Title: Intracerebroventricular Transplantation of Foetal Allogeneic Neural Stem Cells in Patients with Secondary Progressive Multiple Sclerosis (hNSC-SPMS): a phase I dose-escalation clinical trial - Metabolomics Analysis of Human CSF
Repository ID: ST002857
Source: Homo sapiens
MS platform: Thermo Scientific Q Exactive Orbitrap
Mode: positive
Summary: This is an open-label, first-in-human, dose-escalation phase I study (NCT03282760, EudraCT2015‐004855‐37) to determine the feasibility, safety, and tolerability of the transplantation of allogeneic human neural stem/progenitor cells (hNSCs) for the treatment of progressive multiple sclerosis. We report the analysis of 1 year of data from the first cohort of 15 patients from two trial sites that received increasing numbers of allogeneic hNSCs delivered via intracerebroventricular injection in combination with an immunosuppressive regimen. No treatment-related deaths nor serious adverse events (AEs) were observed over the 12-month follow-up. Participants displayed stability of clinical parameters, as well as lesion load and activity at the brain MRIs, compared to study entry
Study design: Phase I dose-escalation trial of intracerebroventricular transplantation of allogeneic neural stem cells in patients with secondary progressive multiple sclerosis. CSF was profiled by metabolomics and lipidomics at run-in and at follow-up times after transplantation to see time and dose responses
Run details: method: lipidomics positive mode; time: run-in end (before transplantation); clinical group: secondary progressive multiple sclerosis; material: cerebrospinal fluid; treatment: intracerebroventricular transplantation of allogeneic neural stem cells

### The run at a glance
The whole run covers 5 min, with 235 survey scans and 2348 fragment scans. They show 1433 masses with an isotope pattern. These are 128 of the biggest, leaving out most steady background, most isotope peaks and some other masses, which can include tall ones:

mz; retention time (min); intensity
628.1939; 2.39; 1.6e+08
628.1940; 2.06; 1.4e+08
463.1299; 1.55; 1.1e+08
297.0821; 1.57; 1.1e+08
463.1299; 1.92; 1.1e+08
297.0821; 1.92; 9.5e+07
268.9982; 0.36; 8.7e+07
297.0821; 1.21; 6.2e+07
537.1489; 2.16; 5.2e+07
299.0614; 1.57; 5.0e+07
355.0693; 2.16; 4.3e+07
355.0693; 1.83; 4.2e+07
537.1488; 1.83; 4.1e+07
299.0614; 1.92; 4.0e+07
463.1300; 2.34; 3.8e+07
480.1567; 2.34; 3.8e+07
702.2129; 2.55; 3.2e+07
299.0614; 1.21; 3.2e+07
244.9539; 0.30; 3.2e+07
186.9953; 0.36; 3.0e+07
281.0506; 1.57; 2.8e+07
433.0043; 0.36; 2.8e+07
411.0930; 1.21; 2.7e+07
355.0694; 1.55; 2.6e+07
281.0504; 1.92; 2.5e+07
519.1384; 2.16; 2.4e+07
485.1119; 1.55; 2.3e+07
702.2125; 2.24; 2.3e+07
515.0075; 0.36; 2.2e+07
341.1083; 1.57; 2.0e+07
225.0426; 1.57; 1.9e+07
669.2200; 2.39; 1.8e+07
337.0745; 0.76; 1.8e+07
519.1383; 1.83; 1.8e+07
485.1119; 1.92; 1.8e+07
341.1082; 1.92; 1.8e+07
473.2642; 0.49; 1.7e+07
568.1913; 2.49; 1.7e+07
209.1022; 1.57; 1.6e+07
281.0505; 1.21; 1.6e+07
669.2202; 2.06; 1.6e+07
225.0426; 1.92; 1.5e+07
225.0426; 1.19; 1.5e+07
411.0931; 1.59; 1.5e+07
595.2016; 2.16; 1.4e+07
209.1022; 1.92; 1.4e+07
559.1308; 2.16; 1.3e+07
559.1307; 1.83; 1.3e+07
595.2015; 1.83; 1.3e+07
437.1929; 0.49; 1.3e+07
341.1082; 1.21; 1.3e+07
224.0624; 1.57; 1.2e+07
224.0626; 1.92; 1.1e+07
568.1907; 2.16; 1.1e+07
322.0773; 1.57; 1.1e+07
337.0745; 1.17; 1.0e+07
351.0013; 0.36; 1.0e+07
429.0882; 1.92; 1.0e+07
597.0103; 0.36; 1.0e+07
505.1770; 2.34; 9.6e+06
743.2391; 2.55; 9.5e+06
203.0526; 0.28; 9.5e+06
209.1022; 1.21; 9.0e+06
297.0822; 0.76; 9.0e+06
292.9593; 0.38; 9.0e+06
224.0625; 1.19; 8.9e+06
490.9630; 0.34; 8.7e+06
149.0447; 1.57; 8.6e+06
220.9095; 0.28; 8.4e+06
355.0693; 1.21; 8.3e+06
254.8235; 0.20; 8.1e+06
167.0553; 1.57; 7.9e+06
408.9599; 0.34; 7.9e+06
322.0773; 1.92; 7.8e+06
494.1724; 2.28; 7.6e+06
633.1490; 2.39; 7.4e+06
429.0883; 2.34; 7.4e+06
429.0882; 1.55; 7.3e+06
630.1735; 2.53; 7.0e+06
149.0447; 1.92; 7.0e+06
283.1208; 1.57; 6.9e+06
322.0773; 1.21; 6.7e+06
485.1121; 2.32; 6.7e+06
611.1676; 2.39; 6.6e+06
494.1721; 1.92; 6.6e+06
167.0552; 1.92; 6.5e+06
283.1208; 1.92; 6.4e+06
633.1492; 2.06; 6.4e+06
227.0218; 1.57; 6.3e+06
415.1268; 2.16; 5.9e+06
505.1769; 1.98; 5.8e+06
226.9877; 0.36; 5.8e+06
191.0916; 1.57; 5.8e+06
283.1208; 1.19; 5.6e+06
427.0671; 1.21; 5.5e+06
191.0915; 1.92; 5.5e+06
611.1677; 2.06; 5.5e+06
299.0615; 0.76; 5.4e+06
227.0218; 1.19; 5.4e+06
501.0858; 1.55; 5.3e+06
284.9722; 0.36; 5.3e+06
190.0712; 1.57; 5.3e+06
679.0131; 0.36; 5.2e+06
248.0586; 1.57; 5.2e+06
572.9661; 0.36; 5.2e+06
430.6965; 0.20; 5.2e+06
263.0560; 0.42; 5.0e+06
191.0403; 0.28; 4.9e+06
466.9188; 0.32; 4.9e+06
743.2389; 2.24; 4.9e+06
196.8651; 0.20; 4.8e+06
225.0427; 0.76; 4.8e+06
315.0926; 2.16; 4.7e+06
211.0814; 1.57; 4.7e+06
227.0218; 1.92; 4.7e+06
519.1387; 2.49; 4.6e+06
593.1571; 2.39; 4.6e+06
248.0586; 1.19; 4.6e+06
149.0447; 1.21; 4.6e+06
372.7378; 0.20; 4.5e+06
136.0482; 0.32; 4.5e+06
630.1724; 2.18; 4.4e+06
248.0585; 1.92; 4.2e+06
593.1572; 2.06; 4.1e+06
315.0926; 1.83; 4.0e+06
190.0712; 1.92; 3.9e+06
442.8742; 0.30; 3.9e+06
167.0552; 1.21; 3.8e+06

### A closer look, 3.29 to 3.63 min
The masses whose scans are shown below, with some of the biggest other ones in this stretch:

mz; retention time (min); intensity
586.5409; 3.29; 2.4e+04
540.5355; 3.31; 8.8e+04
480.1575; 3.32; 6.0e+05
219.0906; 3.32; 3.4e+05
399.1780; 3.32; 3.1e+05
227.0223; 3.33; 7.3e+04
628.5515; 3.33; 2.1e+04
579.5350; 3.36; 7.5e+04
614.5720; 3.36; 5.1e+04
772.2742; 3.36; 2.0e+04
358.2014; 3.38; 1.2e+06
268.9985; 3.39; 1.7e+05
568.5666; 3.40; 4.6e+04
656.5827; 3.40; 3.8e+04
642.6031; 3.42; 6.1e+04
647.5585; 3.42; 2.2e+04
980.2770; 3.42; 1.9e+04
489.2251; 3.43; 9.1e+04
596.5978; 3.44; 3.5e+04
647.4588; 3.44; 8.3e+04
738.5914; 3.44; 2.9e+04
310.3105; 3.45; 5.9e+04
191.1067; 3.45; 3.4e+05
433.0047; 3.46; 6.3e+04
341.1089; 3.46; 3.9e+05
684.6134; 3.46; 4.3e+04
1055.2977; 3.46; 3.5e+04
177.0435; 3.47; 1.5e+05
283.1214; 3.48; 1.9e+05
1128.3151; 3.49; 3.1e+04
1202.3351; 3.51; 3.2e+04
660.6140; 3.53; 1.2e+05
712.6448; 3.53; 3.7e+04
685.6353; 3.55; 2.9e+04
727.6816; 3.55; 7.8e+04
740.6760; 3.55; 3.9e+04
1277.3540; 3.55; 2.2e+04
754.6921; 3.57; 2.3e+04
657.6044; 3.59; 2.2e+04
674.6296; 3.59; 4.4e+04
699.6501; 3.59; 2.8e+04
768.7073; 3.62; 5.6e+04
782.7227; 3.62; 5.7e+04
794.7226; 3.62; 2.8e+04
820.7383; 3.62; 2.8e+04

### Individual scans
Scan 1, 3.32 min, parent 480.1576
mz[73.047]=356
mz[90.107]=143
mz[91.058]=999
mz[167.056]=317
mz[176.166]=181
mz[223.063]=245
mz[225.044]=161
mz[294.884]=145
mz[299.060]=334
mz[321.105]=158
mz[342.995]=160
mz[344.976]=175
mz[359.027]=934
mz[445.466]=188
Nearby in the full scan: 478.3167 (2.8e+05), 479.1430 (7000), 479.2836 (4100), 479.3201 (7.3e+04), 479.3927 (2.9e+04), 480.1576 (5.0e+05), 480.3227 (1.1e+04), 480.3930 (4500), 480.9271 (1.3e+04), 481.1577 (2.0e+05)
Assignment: Likely siloxane background ion. Estimated probability 0.95.

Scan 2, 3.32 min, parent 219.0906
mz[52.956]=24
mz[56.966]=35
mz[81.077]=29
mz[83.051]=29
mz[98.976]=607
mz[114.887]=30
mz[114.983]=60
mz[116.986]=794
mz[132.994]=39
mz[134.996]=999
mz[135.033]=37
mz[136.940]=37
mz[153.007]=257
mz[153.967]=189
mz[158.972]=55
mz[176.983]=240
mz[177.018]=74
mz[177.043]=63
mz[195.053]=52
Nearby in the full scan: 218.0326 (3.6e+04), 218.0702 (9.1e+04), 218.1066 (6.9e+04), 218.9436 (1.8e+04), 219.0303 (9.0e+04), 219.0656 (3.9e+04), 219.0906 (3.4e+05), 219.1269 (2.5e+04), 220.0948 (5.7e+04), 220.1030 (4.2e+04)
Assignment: Likely calcium adduct ion: CaC8H19O4+. Estimated probability 0.91.

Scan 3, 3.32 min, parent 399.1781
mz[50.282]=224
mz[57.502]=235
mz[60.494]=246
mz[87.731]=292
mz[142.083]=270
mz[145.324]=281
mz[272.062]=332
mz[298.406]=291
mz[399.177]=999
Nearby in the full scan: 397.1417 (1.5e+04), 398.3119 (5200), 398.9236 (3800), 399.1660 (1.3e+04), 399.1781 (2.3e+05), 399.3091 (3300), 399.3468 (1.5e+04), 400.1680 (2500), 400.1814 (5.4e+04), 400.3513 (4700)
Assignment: Tentative composition C21H28NaO6+. Another ion of the same compound would help confirm this. Much of the strong signal is not assigned to this ion.

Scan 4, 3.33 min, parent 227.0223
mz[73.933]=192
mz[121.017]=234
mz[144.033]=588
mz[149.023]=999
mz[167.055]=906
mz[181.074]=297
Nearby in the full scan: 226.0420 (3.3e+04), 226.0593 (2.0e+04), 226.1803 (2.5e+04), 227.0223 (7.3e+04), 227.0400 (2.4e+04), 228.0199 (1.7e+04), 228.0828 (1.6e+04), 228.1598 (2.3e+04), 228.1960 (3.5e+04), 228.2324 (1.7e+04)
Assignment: Likely siloxane background ion. Estimated probability 0.95. The spectrum may be mixed.

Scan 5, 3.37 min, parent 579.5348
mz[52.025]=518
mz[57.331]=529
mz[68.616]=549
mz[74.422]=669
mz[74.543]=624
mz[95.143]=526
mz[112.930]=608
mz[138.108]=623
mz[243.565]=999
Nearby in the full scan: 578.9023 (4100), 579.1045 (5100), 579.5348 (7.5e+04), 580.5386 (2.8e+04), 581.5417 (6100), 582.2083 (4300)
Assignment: Tentative composition C37H71O4+. A better scan would help confirm this. Much of the strong signal is not assigned to this ion.

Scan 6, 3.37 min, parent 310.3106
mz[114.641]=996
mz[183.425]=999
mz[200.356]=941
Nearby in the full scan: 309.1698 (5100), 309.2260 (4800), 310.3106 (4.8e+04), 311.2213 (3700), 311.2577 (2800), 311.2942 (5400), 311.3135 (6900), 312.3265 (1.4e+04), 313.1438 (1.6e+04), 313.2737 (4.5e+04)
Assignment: Tentative composition C20H40NO+. A better scan would help confirm this. Much of the strong signal is not assigned to this ion.

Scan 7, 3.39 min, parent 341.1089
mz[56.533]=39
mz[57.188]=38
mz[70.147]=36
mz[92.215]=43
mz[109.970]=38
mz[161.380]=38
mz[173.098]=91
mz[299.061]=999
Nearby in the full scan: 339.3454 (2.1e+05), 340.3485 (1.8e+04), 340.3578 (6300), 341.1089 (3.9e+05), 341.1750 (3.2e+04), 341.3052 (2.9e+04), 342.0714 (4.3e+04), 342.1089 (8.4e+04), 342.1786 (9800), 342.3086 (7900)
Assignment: Likely siloxane background ion. Estimated probability 0.95.

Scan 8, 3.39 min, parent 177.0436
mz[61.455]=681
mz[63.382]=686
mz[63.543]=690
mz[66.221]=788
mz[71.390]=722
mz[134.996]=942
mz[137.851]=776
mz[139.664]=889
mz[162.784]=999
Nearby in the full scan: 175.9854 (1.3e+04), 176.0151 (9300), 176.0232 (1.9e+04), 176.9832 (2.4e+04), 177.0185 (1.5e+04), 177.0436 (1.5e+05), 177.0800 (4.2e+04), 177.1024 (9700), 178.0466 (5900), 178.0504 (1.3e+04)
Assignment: Likely calcium adduct ion: CaC5H13O4+. A better scan would help confirm this. Estimated probability 0.94.

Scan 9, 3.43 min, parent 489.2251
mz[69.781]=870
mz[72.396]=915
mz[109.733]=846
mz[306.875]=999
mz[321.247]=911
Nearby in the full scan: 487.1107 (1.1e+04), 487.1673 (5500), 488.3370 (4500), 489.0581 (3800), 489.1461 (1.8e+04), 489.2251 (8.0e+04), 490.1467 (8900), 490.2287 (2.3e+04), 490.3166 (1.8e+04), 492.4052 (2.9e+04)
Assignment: Ion formula C28H34NaO6+; adduct and structure open. Another ion of the same compound would help confirm this. Much of the strong signal is not assigned to this ion.

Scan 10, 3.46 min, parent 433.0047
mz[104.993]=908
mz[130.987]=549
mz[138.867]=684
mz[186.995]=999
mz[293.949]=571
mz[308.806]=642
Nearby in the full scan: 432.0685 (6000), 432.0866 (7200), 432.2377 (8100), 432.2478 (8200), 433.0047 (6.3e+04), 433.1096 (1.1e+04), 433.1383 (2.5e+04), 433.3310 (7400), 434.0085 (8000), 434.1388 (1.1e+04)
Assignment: Likely inorganic or metal-containing ion. Estimated probability 0.65.

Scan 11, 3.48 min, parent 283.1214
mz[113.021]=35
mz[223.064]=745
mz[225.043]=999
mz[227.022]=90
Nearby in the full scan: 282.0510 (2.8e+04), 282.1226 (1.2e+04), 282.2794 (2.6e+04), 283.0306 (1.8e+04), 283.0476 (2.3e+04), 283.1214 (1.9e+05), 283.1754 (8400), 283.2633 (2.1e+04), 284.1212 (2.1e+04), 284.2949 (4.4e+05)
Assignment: Likely siloxane background ion. Estimated probability 0.95.

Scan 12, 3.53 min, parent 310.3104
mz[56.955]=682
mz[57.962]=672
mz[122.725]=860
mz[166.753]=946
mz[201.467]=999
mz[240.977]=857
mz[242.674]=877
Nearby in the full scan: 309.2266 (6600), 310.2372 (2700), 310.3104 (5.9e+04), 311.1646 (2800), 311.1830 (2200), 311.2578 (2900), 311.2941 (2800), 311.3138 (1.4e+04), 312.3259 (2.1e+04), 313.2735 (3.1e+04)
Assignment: Tentative composition C20H40NO+. Much of the strong signal is not assigned to this ion.

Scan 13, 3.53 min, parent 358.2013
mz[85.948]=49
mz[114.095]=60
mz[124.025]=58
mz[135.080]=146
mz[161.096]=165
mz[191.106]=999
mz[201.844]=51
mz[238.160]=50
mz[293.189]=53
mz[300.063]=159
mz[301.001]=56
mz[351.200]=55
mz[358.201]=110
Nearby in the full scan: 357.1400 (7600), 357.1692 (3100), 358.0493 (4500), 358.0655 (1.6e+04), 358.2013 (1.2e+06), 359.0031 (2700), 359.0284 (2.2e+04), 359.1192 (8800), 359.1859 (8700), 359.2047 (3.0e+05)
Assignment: Likely Bisphenol A diglycidyl ether, CC(C)(c1ccc(OCC2CO2)cc1)c1ccc(OCC2CO2)cc1 (C21H24O4, [M+NH4]+). Estimated probability 0.88. Class: Benzene and substituted derivatives. A better scan would help confirm this.
Possible structures for C21H24O4 [M+NH4]+ (probability):
- 0.88 Bisphenol A diglycidyl ether, CC(C)(c1ccc(OCC2CO2)cc1)c1ccc(OCC2CO2)cc1
- 0.12 none of these

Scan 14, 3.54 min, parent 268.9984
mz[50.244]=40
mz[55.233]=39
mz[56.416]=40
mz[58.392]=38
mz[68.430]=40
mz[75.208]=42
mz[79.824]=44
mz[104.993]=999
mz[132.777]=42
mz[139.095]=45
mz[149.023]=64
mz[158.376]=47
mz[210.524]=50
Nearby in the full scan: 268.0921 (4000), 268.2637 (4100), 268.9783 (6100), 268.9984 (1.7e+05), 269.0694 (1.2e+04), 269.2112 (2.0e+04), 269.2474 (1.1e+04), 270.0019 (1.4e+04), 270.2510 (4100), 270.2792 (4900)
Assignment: Likely salt cluster ion: C6H9O6Na4+. A better scan would help confirm this. Estimated probability 0.95.

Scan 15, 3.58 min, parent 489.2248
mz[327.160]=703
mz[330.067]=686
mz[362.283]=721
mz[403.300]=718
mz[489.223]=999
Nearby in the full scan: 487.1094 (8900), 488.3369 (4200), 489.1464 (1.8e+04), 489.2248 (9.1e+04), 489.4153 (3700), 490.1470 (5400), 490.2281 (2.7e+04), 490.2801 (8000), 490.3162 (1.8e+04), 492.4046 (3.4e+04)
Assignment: Ion formula C28H34NaO6+; adduct and structure open. Another ion of the same compound would help confirm this. Much of the strong signal is not assigned to this ion.

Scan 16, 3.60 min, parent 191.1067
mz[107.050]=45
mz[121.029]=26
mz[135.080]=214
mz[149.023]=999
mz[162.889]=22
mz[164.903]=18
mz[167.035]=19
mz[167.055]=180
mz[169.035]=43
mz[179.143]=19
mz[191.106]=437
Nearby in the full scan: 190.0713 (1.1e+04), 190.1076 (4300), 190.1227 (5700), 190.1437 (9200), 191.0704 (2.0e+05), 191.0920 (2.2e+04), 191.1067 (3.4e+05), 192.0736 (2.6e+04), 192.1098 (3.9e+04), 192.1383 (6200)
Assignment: Ion formula C12H15O2+; adduct and structure open. Another ion of the same compound would help confirm this. Much of the strong signal is not assigned to this ion.

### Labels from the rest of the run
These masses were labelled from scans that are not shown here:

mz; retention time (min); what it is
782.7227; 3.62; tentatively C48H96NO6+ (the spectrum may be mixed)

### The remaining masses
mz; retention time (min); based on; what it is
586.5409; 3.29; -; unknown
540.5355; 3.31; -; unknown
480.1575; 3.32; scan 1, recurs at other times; probably a siloxane background ion (perhaps background, or a peak's tail)
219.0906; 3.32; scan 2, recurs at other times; probably a calcium adduct ion (perhaps background, or a peak's tail)
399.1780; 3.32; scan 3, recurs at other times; tentatively C21H28NaO6+ (the spectrum may be mixed) (perhaps background, or a peak's tail)
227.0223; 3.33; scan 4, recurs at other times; probably a siloxane background ion (perhaps background, or a peak's tail)
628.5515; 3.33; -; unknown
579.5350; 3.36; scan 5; tentatively C37H71O4+ (the spectrum may be mixed)
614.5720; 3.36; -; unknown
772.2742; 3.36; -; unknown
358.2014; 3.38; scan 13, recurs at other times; likely Bisphenol A diglycidyl ether, C21H24O4 [M+NH4]+, usually a lab contaminant (perhaps background, or a peak's tail)
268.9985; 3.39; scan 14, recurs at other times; probably a salt cluster ion (perhaps background, or a peak's tail)
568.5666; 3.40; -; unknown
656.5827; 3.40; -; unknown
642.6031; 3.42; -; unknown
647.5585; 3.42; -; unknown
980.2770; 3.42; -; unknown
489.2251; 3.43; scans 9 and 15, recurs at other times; probably C28H34NaO6+ (the spectrum may be mixed) (perhaps background, or a peak's tail)
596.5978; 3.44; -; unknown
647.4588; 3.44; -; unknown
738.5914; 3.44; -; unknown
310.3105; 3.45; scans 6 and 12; tentatively C20H40NO+ (the spectrum may be mixed)
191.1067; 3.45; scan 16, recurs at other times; probably C12H15O2+ (the spectrum may be mixed) (perhaps background, or a peak's tail)
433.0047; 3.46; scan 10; probably an inorganic or metal-containing ion
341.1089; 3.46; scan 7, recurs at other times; probably a siloxane background ion (perhaps background, or a peak's tail)
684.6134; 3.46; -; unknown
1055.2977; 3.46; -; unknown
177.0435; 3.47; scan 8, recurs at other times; probably a calcium adduct ion (perhaps background, or a peak's tail)
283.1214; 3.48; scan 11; probably a siloxane background ion
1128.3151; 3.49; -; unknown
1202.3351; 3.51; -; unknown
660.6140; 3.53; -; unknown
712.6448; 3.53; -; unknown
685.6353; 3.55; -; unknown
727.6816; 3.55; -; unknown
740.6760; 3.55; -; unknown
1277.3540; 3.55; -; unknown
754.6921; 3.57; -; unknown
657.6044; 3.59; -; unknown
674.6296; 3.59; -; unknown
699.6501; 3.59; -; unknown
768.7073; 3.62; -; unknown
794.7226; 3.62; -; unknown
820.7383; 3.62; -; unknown